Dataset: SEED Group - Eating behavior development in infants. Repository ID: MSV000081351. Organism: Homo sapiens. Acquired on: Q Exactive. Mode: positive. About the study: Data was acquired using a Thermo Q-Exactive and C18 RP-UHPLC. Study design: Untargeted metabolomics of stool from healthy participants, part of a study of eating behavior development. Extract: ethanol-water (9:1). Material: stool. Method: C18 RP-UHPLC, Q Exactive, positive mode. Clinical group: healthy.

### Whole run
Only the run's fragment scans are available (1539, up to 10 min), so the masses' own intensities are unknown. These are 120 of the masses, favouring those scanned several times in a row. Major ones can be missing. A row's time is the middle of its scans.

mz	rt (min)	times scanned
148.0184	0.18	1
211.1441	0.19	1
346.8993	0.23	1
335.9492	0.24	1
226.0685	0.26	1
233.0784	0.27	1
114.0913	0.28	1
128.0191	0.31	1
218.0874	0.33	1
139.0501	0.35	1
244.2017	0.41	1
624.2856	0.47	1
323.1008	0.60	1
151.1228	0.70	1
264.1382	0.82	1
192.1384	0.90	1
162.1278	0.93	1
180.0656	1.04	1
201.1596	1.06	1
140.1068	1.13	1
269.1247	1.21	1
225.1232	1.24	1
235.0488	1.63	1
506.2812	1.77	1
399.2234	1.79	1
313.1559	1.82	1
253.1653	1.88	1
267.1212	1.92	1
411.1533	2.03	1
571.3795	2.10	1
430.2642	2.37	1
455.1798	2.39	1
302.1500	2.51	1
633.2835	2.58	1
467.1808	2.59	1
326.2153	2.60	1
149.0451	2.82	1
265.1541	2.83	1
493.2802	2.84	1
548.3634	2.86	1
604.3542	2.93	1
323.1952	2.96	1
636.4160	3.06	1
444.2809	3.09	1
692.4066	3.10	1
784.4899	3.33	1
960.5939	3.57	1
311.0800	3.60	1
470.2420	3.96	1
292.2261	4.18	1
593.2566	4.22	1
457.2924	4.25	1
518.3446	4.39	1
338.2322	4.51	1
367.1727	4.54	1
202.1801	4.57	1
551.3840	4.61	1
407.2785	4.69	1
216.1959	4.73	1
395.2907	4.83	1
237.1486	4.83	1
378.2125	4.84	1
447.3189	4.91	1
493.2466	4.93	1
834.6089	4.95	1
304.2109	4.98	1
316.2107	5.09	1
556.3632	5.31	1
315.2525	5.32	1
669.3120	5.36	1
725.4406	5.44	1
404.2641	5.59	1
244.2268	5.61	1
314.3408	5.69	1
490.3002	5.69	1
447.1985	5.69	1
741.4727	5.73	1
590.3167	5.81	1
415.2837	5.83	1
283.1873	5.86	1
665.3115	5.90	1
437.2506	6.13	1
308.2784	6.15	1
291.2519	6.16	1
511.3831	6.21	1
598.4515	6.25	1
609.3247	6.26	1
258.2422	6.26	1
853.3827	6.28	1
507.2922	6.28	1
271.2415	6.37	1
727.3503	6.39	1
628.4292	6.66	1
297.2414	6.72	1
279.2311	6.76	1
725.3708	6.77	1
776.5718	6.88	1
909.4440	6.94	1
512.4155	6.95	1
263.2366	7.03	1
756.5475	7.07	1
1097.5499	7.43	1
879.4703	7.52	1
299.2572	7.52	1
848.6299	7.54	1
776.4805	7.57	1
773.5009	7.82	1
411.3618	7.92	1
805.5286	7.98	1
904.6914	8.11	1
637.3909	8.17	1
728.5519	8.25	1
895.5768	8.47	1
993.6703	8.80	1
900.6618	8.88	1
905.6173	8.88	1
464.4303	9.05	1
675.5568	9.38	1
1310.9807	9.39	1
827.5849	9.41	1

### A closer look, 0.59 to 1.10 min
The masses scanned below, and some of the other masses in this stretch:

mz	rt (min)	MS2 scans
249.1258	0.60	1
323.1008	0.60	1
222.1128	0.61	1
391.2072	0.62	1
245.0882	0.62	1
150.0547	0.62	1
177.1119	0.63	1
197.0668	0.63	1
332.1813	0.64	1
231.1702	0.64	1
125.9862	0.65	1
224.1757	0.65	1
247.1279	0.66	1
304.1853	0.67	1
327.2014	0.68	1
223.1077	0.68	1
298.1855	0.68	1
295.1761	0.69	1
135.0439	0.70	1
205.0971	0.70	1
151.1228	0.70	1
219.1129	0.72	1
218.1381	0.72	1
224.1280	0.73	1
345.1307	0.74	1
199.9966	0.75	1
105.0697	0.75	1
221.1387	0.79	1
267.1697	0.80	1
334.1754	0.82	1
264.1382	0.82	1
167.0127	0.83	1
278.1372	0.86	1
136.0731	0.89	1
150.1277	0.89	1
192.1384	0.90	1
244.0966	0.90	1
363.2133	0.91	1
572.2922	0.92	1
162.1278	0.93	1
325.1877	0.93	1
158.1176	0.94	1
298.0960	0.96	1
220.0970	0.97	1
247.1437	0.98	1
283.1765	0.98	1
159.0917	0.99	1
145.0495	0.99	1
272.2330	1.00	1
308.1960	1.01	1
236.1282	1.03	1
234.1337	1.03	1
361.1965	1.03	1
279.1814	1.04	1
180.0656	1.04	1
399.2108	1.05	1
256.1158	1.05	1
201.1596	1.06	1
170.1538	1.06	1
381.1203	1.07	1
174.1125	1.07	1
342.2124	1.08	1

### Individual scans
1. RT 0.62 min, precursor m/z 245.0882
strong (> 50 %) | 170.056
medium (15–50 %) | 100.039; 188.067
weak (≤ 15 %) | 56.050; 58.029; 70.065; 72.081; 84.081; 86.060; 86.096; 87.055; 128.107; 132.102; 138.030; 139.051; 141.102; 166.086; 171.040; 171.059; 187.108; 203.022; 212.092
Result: Ion C8H13N4O5+, likely [M+H]+ of C8H12N4O5; structure open. Confidence 0.91. Likely class: Carboxylic acids and derivatives.
Peak assignments:
  56.050 C3H6N+ (C5H7N3O5 lost)
  84.081 C5H10N+ (C3H3N3O5 lost)
  86.096 C5H12N+ (C3HN3O5 lost)
  100.039 C4H6NO2+ (C4H7N3O3 lost)
  170.056 C6H8N3O3+ (C2H5NO2 lost)
  171.040 C6H7N2O4+ (C2H6N2O lost)
  188.067 C6H10N3O4+ (C2H3NO lost)

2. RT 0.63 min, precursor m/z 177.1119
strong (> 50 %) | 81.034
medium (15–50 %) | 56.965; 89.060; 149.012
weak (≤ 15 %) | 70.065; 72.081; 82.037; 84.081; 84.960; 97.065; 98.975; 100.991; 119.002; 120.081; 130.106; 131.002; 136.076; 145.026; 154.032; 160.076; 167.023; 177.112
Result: Ion C8H17O4+, likely [M+H]+ of C8H16O4; structure open. Confidence 0.91.
Peak assignments:
  81.034 C5H5O+
  89.060 C4H9O2+ (C4H8O2 lost)
  177.112 precursor

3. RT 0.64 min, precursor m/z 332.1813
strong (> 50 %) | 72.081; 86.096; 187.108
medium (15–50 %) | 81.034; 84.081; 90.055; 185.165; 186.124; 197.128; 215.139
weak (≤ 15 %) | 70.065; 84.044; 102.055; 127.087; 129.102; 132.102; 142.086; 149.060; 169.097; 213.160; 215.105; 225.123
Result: Ion C14H26N3O6+, likely [M+H]+ of C14H25N3O6; structure open. Confidence 0.93.
Peak assignments:
  70.065 C4H8N+
  72.081 C4H10N+
  81.034 C5H5O+
  84.044 C4H6NO+
  84.081 C5H10N+
  86.096 C5H12N+
  90.055 C3H8NO2+
  102.055 C4H8NO2+
  127.087 C6H11N2O+
  129.102 C6H13N2O+
  132.102 C6H14NO2+
  142.086 C7H12NO2+ (C7H14N2O4 lost)
  149.060 C9H9O2+
  169.097 C8H13N2O2+ (C6H13NO4 lost)
  185.165 C10H21N2O+ (C4H5NO5 lost)
  186.124 C8H16N3O2+ (C6H10O4 lost)
  187.108 C8H15N2O3+ (C6H11NO3 lost)
  197.128 C10H17N2O2+ (C4H9NO4 lost)
  213.160 C11H21N2O2+ (C3H5NO4 lost)
  215.139 C10H19N2O3+ (C4H7NO3 lost)
  225.123 C11H17N2O3+ (C3H9NO3 lost)

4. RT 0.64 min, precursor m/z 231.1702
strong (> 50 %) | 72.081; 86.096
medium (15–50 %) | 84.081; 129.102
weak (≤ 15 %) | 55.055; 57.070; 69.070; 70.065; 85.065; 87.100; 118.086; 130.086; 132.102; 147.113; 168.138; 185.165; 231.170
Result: The ion is C11H23N2O3+. Confidence 1.00. Likely class: Carboxylic acids and derivatives.
Peak assignments:
  72.081 C4H10N+ (C7H13NO3 lost)
  84.081 C5H10N+ (C6H13NO3 lost)
  86.096 C5H12N+ (C6H11NO3 lost)
  129.102 C6H13N2O+ (C5H10O2 lost)
  130.086 C6H12NO2+ (C5H11NO lost)
  132.102 C6H14NO2+ (C5H9NO lost)
  147.113 C6H15N2O2+ (C5H8O lost)
  231.170 precursor

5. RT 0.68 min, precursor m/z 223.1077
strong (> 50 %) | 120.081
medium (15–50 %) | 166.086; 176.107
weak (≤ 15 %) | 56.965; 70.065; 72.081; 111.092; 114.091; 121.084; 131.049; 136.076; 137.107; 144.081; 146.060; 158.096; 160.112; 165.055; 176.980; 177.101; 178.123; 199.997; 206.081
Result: Tentative: Glycyl-L-phenylalanine (C11H14N2O3, [M+H]+), NCC(=O)NC(Cc1ccccc1)C(=O)O, or a close isomer. Class: Organic acids and derivatives / Carboxylic acids and derivatives.
Peak assignments:
  70.065 C4H8N+ (C7H7NO3 lost)
  72.081 C4H10N+ (C7H5NO3 lost)
  120.081 C8H10N+ (C3H5NO3 lost)
  131.049 C9H7O+ (C2H8N2O2 lost)
  146.060 C9H8NO+ (C2H7NO2 lost)
  165.055 C9H9O3+ (C2H6N2 lost)
  166.086 C9H12NO2+ (C2H3NO lost)
  206.081 C11H12NO3+ (NH3 lost)

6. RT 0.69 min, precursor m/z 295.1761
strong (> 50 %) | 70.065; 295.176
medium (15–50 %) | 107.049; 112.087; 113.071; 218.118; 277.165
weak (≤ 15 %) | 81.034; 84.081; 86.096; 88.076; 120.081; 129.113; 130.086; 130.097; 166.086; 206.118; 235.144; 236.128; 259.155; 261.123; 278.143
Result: Neutral losses: H2O to 277.165. Formula candidates: C14H23N4O3+ 0.89. Top candidate: [M+H]+ of C14H22N4O3. If C14H23N4O3+: peaks explained: 277.165 C14H21N4O2+, 259.155 C14H19N4O+, 236.128 C13H18NO3+, 235.144 C13H19N2O2+, 218.118 C13H16NO2+, 206.118 C12H16NO2+, 130.097 C5H12N3O+, 130.086 C6H12NO2+, 129.113 C5H13N4+, 120.081 C8H10N+, 113.071 C5H9N2O+, 112.087 C5H10N3+, 107.049 C7H7O+, 86.096 C5H12N+, 84.081 C5H10N+, 81.034 C5H5O+, 70.065 C4H8N+.

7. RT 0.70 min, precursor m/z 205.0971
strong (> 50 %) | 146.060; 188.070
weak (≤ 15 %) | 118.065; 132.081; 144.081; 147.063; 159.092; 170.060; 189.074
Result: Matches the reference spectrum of Tryptophan. Formula C11H12N2O2, ion [M+H]+, structure NC(Cc1c[nH]c2ccccc12)C(=O)O. Ambiguous: O=C(O)CNCc1c[nH]c2ccccc12 fits too. Compound class: Organoheterocyclic compounds / Indoles and derivatives.
Peak assignments:
  118.065 C8H8N+ (C3H5NO2 lost)
  132.081 C9H10N+ (C2H3NO2 lost)
  144.081 C10H10N+ (CH3NO2 lost)
  146.060 C9H8NO+ (C2H5NO lost)
  159.092 C10H11N2+ (CH2O2 lost)
  170.060 C11H8NO+ (H2O + NH3 lost)
  188.070 C11H10NO2+ (NH3 lost)

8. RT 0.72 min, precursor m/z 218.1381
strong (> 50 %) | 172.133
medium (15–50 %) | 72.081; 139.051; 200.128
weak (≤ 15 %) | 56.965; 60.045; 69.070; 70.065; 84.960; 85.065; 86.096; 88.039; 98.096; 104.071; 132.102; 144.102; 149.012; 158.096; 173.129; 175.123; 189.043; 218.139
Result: The ion is C10H20NO4+. Confidence 1.00.
Peak assignments:
  60.045 C2H6NO+ (C8H14O3 lost)
  69.070 C5H9+ (C5H11NO4 lost)
  70.065 C4H8N+ (C6H12O4 lost)
  72.081 C4H10N+ (C6H10O4 lost)
  85.065 C5H9O+ (C5H11NO3 lost)
  86.096 C5H12N+ (C5H8O4 lost)
  88.039 C3H6NO2+ (C7H14O2 lost)
  98.096 C6H12N+ (C4H8O4 lost)
  104.071 C4H10NO2+ (C6H10O2 lost)
  132.102 C6H14NO2+ (C4H6O2 lost)
  144.102 C7H14NO2+ (C3H6O2 lost)
  172.133 C9H18NO2+ (CH2O2 lost)
  200.128 C10H18NO3+ (H2O lost)
  218.139 precursor

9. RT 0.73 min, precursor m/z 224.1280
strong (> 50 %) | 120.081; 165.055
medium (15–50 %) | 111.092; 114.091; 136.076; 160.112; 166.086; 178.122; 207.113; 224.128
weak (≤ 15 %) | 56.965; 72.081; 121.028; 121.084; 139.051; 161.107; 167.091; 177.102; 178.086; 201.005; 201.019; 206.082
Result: The ion is C12H18NO3+. Confidence 0.99.
Peak assignments:
  72.081 C4H10N+ (C8H8O3 lost)
  114.091 C6H12NO+ (C6H6O2 lost)
  120.081 C8H10N+ (C4H8O3 lost)
  121.028 C7H5O2+ (C5H13NO lost)
  136.076 C8H10NO+ (C4H8O2 lost)
  160.112 C11H14N+ (CH2O2 + H2O lost)
  165.055 C9H9O3+ (C3H9N lost)
  166.086 C9H12NO2+ (C3H6O lost)
  178.086 C10H12NO2+ (C2H6O lost)
  178.122 C11H16NO+ (CH2O2 lost)
  224.128 precursor

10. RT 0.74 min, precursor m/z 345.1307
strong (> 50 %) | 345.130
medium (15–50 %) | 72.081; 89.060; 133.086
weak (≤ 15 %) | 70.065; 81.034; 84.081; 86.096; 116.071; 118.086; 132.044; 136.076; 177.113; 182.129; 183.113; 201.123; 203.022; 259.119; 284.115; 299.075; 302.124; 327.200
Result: Neutral losses: HNCO to 302.124. Fragments with one fitting formula: 136.076 C8H10NO+, 118.086 C5H12NO2+, 116.071 C5H10NO2+, 89.060 C4H9O2+, 86.096 C5H12N+, 84.081 C5H10N+, 81.034 C5H5O+, 72.081 C4H10N+, 70.065 C4H8N+. Possible markers: 136.076 (tyrosine immonium), 89.060 (polyethylene glycol unit), 86.096 (leucine or isoleucine immonium).

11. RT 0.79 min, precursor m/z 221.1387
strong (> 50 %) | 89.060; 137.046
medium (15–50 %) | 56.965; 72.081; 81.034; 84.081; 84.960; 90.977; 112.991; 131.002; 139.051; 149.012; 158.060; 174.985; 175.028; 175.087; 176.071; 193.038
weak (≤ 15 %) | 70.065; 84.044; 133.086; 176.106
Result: Fragments with one fitting formula: 137.046 C5H5N4O+, 89.060 C4H9O2+, 84.081 C5H10N+, 84.044 C4H6NO+, 72.081 C4H10N+, 70.065 C4H8N+. Possible markers: 89.060 (polyethylene glycol unit), 84.081 (lysine or pipecolate immonium).

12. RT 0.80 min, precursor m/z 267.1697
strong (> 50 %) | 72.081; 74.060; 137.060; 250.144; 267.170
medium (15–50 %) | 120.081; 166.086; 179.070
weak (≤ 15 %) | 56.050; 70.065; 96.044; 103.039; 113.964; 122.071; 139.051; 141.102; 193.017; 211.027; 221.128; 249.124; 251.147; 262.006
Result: The ion is C14H23N2O3+. Confidence 0.99. Likely class: Phenols.
Peak assignments:
  56.050 C3H6N+
  70.065 C4H8N+ (C10H15NO3 lost)
  72.081 C4H10N+ (C10H13NO3 lost)
  74.060 C3H8NO+ (C11H15NO2 lost)
  96.044 C5H6NO+ (C9H17NO2 lost)
  103.039 C4H7O3+ (C10H16N2 lost)
  120.081 C8H10N+ (C6H13NO3 lost)
  137.060 C8H9O2+ (C6H14N2O lost)
  141.102 C7H13N2O+ (C7H10O2 lost)
  166.086 C9H12NO2+ (C5H11NO lost)
  179.070 C10H11O3+ (C4H12N2 lost)
  221.128 C12H17N2O2+ (C2H6O lost)
  250.144 C14H20NO3+ (NH3 lost)
  267.170 precursor

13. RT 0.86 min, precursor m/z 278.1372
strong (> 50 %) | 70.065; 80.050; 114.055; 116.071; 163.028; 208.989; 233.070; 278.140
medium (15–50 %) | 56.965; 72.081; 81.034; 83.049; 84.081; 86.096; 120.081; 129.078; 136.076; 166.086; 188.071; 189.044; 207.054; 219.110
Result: Fragments with one fitting formula: 136.076 C8H10NO+, 120.081 C8H10N+, 116.071 C5H10NO2+, 114.055 C5H8NO2+, 86.096 C5H12N+, 84.081 C5H10N+, 83.049 C5H7O+, 81.034 C5H5O+, 80.050 C5H6N+, 72.081 C4H10N+, 70.065 C4H8N+. Possible markers: 136.076 (tyrosine immonium), 120.081 (phenylalanine immonium), 86.096 (leucine or isoleucine immonium). Formula candidates: C15H20NO4+ 0.37.

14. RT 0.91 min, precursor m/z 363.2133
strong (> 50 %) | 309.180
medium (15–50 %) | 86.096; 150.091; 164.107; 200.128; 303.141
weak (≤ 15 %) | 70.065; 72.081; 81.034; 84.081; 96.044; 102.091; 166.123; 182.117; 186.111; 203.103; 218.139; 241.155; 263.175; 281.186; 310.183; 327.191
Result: Ion C16H31N2O7+, likely [M+H]+ of C16H30N2O7; structure open. Confidence 0.95.
Peak assignments:
  70.065 C4H8N+
  72.081 C4H10N+
  81.034 C5H5O+
  84.081 C5H10N+
  86.096 C5H12N+
  96.044 C5H6NO+
  102.091 C5H12NO+
  150.091 C9H12NO+
  164.107 C10H14NO+
  166.123 C10H16NO+ (C6H15NO6 lost)
  182.117 C10H16NO2+ (C6H15NO5 lost)
  200.128 C10H18NO3+ (C6H13NO4 lost)
  203.103 C8H15N2O4+ (C8H16O3 lost)
  218.139 C10H20NO4+ (C6H11NO3 lost)
  241.155 C12H21N2O3+ (C4H10O4 lost)
  263.175 C15H23N2O2+
  281.186 C15H25N2O3+
  309.180 C16H25N2O4+ (3 H2O lost)
  327.191 C16H27N2O5+ (2 H2O lost)

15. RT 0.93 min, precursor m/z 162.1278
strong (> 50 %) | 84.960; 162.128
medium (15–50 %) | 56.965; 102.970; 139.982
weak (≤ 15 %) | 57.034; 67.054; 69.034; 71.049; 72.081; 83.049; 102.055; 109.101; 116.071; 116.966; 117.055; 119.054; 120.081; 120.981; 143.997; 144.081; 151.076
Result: Ion formula probably C11H16N+. This ion alone may not settle the call. Some main peaks are unassigned, so the spectrum may be mixed.

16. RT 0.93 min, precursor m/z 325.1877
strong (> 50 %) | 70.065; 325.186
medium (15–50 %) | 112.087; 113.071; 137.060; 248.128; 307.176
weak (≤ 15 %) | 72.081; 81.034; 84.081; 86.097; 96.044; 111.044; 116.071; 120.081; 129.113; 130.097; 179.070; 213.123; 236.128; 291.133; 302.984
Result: Fragments with one fitting formula: 130.097 C5H12N3O+, 129.113 C5H13N4+, 120.081 C8H10N+, 116.071 C5H10NO2+, 113.071 C5H9N2O+, 112.087 C5H10N3+, 111.044 C6H7O2+, 96.044 C5H6NO+, 86.097 C5H12N+, 84.081 C5H10N+, 81.034 C5H5O+, 72.081 C4H10N+, 70.065 C4H8N+. Possible markers: 70.065 (proline immonium). Formula candidates: C15H25N4O4+ 0.49.

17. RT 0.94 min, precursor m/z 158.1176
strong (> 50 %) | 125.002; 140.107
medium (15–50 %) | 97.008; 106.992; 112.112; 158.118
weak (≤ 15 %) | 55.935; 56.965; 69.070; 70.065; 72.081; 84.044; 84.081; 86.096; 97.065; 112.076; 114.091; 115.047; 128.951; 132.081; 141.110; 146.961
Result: The ion is C8H16NO2+. Confidence 0.99.
Peak assignments:
  69.070 C5H9+ (C3H7NO2 lost)
  70.065 C4H8N+ (C4H8O2 lost)
  72.081 C4H10N+ (C4H6O2 lost)
  84.044 C4H6NO+ (C4H10O lost)
  84.081 C5H10N+ (C3H6O2 lost)
  86.096 C5H12N+ (C3H4O2 lost)
  97.065 C6H9O+ (C2H7NO lost)
  112.076 C6H10NO+ (C2H6O lost)
  112.112 C7H14N+ (CH2O2 lost)
  114.091 C6H12NO+ (C2H4O lost)
  140.107 C8H14NO+ (H2O lost)
  158.118 precursor

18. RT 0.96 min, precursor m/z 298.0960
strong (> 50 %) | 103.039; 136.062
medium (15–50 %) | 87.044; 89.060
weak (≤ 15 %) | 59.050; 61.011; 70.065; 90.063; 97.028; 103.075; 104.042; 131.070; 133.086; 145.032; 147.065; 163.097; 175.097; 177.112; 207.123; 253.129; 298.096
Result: Tentatively 5'-methylthioadenosine, CSCC1OC(n2cnc3c(N)ncnc32)C(O)C1O (C11H15N5O3S, [M+H]+). Confidence 0.63.
Peak assignments:
  87.044 C4H7O2+
  103.039 C4H7O3+ (C7H9N5S lost)
  131.070 C6H11O3+ (C5H5N5S lost)
  136.062 C5H6N5+ (C6H10O3S lost)
  298.096 precursor
Ranked candidates for C11H15N5O3S [M+H]+:
  5'-methylthioadenosine, CSCC1OC(n2cnc3c(N)ncnc32)C(O)C1O: 63%
  CSCC1OCC(O)(n2cnc3c(N)ncnc32)C1O: 4%
  other: 33%

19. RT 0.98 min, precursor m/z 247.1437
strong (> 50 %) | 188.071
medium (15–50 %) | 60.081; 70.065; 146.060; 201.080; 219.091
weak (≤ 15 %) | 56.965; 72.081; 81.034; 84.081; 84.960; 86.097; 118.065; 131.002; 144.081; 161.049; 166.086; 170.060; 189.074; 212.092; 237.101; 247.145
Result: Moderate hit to Hypaphorine, C[N+](C)(C)C(Cc1c[nH]c2ccccc12)C(=O)[O-]; C14H18N2O2 as [M+H]+. The formula is firmer than the structure. Belongs to Organic acids and derivatives > Carboxylic acids and derivatives.
Peak assignments:
  60.081 C3H10N+ (C11H9NO2 lost)
  118.065 C8H8N+ (C6H11NO2 lost)
  144.081 C10H10N+ (C4H9NO2 lost)
  146.060 C9H8NO+ (C5H11NO lost)
  170.060 C11H8NO+
  188.071 C11H10NO2+ (C3H9N lost)
  247.145 precursor

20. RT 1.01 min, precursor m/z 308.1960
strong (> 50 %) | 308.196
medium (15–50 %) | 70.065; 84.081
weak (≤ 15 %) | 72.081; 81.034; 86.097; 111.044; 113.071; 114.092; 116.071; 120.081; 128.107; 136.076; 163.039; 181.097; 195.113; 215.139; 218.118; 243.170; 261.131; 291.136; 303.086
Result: Ion C16H26N3O3+, likely [M+H]+ of C16H25N3O3; structure open. Confidence 0.84. Likely class: Carboxylic acids and derivatives. A better scan would help confirm this.
Peak assignments:
  70.065 C4H8N+
  72.081 C4H10N+
  81.034 C5H5O+
  84.081 C5H10N+
  86.097 C5H12N+
  111.044 C6H7O2+ (C10H19N3O lost)
  113.071 C5H9N2O+ (C11H17NO2 lost)
  114.092 C6H12NO+ (C10H14N2O2 lost)
  116.071 C5H10NO2+ (C11H16N2O lost)
  120.081 C8H10N+ (C8H16N2O3 lost)
  128.107 C7H14NO+ (C9H12N2O2 lost)
  136.076 C8H10NO+ (C8H16N2O2 lost)
  163.039 C9H7O3+ (C7H19N3 lost)
  181.097 C9H13N2O2+ (C7H13NO lost)
  195.113 C10H15N2O2+ (C6H11NO lost)
  215.139 C10H19N2O3+ (C6H7N lost)
  218.118 C13H16NO2+ (C3H10N2O lost)
  243.170 C12H23N2O3+ (C4H3N lost)
  308.196 precursor
Ranked candidates for C16H25N3O3 [M+H]+:
  CC(=O)NCCCCCNC(=O)C(N)Cc1ccc(O)cc1 (in silico): 11%
  other: 89%

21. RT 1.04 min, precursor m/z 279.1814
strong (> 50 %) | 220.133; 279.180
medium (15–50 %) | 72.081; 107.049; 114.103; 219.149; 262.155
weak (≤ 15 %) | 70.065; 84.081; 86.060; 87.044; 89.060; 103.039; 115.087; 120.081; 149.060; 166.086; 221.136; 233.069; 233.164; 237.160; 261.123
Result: Ion C14H23N4O2+, likely [M+H]+ of C14H22N4O2; structure open. Confidence 0.93.
Peak assignments:
  70.065 C4H8N+
  72.081 C4H10N+
  84.081 C5H10N+ (C9H13N3O2 lost)
  86.060 C4H8NO+ (C10H15N3O lost)
  87.044 C4H7O2+ (C10H16N4 lost)
  107.049 C7H7O+ (C7H16N4O lost)
  114.103 C5H12N3+ (C9H11NO2 lost)
  115.087 C5H11N2O+ (C9H12N2O lost)
  120.081 C8H10N+ (C6H13N3O2 lost)
  149.060 C9H9O2+ (C5H14N4 lost)
  166.086 C9H12NO2+ (C5H11N3 lost)
  219.149 C13H19N2O+ (CH4N2O lost)
  220.133 C13H18NO2+ (CH5N3 lost)
  237.160 C13H21N2O2+ (CH2N2 lost)
  262.155 C14H20N3O2+ (NH3 lost)
  279.180 precursor
Ranked candidates for C14H22N4O2 [M+H]+:
  N=C(N)NCCCCNC(=O)CCc1ccc(O)cc1 (in silico): 22%
  other: 78%

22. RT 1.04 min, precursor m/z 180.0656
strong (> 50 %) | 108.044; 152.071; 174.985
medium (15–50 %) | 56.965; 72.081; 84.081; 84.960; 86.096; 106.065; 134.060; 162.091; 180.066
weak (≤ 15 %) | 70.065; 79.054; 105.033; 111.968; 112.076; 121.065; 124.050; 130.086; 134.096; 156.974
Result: Ion formula probably C9H10NO3+.

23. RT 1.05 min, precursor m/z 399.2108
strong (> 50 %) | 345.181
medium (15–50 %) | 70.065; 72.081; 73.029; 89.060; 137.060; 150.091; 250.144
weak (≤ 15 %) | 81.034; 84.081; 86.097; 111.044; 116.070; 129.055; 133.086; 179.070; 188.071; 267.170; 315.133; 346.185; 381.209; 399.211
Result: Fragments with one fitting formula: 150.091 C9H12NO+, 116.070 C5H10NO2+, 89.060 C4H9O2+, 86.097 C5H12N+, 84.081 C5H10N+, 81.034 C5H5O+, 73.029 C3H5O2+, 72.081 C4H10N+, 70.065 C4H8N+. Possible markers: 89.060 (polyethylene glycol unit), 70.065 (proline immonium). Formula candidates: C19H31N2O7+ 0.08.

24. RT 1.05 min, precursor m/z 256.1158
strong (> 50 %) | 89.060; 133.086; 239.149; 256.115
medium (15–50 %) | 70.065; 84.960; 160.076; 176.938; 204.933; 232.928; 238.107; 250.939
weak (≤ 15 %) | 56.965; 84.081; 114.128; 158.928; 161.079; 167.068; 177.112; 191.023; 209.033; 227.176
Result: Ion formula probably C10H19NNaO5+. Confidence 0.66.
Peak assignments:
  70.065 C4H8N+ (C6H11NaO5 lost)
  84.081 C5H10N+ (C5H9NaO5 lost)
  89.060 C4H9O2+ (C6H10NNaO3 lost)
  114.128 C7H16N+ (C3H3NaO5 lost)
  160.076 C10H10NO+
  167.068 C7H12NaO3+ (C3H7NO2 lost)
  177.112 C8H17O4+ (C2H2NNaO lost)
  256.115 precursor

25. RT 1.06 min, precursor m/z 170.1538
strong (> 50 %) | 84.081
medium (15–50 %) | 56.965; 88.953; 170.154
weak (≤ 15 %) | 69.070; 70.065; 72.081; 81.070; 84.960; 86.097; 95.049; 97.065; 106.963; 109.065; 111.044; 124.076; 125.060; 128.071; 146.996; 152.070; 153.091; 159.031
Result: Ion C10H20NO+, likely [M+H]+ of C10H19NO; structure open. Confidence 0.78.
Peak assignments:
  69.070 C5H9+ (C5H11NO lost)
  70.065 C4H8N+ (C6H12O lost)
  81.070 C6H9+ (C4H11NO lost)
  84.081 C5H10N+ (C5H10O lost)
  86.097 C5H12N+ (C5H8O lost)
  170.154 precursor

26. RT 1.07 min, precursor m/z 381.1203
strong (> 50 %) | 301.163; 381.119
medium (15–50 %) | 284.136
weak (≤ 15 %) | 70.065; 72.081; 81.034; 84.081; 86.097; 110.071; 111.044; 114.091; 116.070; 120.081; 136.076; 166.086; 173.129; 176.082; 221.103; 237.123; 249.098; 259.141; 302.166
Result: Ion formula probably C14H22N4NaO5S+. Confidence 0.52.
Peak assignments:
  70.065 C4H8N+
  72.081 C4H10N+
  81.034 C5H5O+
  84.081 C5H10N+
  86.097 C5H12N+
  110.071 C5H8N3+
  111.044 C6H7O2+
  114.091 C6H12NO+
  116.070 C5H10NO2+
  120.081 C8H10N+
  136.076 C8H10NO+
  166.086 C9H12NO2+
  173.129 C8H17N2O2+
  176.082 C9H10N3O+
  221.103 C10H13N4O2+ (C4H9NaO3S lost)
  237.123 C12H17N2O3+ (C2H5N2NaO2S lost)
  249.098 C11H13N4O3+
  284.136 C14H19N3NaO2+ (H3NO3S lost)
  301.163 C14H22N4NaO2+ (SO3 lost)
  381.119 precursor

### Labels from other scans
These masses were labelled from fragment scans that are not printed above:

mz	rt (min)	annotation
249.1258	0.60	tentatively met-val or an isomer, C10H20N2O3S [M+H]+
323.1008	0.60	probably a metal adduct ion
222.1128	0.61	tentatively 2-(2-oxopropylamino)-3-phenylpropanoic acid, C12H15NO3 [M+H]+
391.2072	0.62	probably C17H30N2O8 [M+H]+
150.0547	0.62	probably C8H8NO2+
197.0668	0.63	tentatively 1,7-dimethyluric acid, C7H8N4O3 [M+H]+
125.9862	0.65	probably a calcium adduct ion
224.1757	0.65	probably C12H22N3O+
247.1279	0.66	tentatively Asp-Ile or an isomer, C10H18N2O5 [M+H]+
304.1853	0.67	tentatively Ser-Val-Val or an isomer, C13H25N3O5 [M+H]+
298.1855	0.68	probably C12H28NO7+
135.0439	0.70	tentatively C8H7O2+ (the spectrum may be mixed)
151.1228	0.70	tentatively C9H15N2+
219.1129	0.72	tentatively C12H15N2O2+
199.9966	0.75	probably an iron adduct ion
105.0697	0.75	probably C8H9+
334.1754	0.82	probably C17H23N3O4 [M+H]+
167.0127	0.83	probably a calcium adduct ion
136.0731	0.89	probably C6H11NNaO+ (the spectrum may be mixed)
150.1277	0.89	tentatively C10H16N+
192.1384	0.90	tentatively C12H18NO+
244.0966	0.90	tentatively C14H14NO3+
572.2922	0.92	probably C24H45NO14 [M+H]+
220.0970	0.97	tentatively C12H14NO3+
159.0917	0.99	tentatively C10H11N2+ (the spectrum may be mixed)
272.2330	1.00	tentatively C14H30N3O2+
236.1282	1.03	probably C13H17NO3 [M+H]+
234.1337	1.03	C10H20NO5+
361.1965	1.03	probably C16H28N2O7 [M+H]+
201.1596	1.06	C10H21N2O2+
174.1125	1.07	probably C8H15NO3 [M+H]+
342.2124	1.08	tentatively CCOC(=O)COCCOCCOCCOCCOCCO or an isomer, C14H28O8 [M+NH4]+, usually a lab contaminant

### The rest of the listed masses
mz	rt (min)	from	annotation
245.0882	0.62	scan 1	probably C8H12N4O5 [M+H]+
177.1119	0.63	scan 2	probably C8H16O4 [M+H]+
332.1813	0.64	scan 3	probably C14H25N3O6 [M+H]+
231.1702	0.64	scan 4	C11H23N2O3+
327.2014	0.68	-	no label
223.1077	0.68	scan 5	tentatively Glycyl-L-phenylalanine or an isomer, C11H14N2O3 [M+H]+
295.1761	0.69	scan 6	no label
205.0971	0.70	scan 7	putatively Tryptophan or an isomer, C11H12N2O2 [M+H]+
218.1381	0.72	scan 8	C10H20NO4+
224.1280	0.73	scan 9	C12H18NO3+
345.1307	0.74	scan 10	no label
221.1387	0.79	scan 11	no label
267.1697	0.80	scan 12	C14H23N2O3+
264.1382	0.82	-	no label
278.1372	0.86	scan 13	no label
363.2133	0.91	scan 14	probably C16H30N2O7 [M+H]+
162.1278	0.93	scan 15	tentatively C11H16N+ (the spectrum may be mixed)
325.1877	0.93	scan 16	no label
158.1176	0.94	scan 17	C8H16NO2+
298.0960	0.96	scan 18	tentatively 5'-methylthioadenosine, C11H15N5O3S [M+H]+
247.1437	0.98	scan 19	tentatively Hypaphorine or an isomer, C14H18N2O2 [M+H]+
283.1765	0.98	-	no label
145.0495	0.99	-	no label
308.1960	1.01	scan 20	probably C16H25N3O3 [M+H]+
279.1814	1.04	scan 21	probably C14H22N4O2 [M+H]+
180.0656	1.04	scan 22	tentatively C9H10NO3+
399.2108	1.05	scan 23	no label
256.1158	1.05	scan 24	tentatively C10H19NNaO5+
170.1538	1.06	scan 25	probably C10H19NO [M+H]+
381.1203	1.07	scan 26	tentatively C14H22N4NaO5S+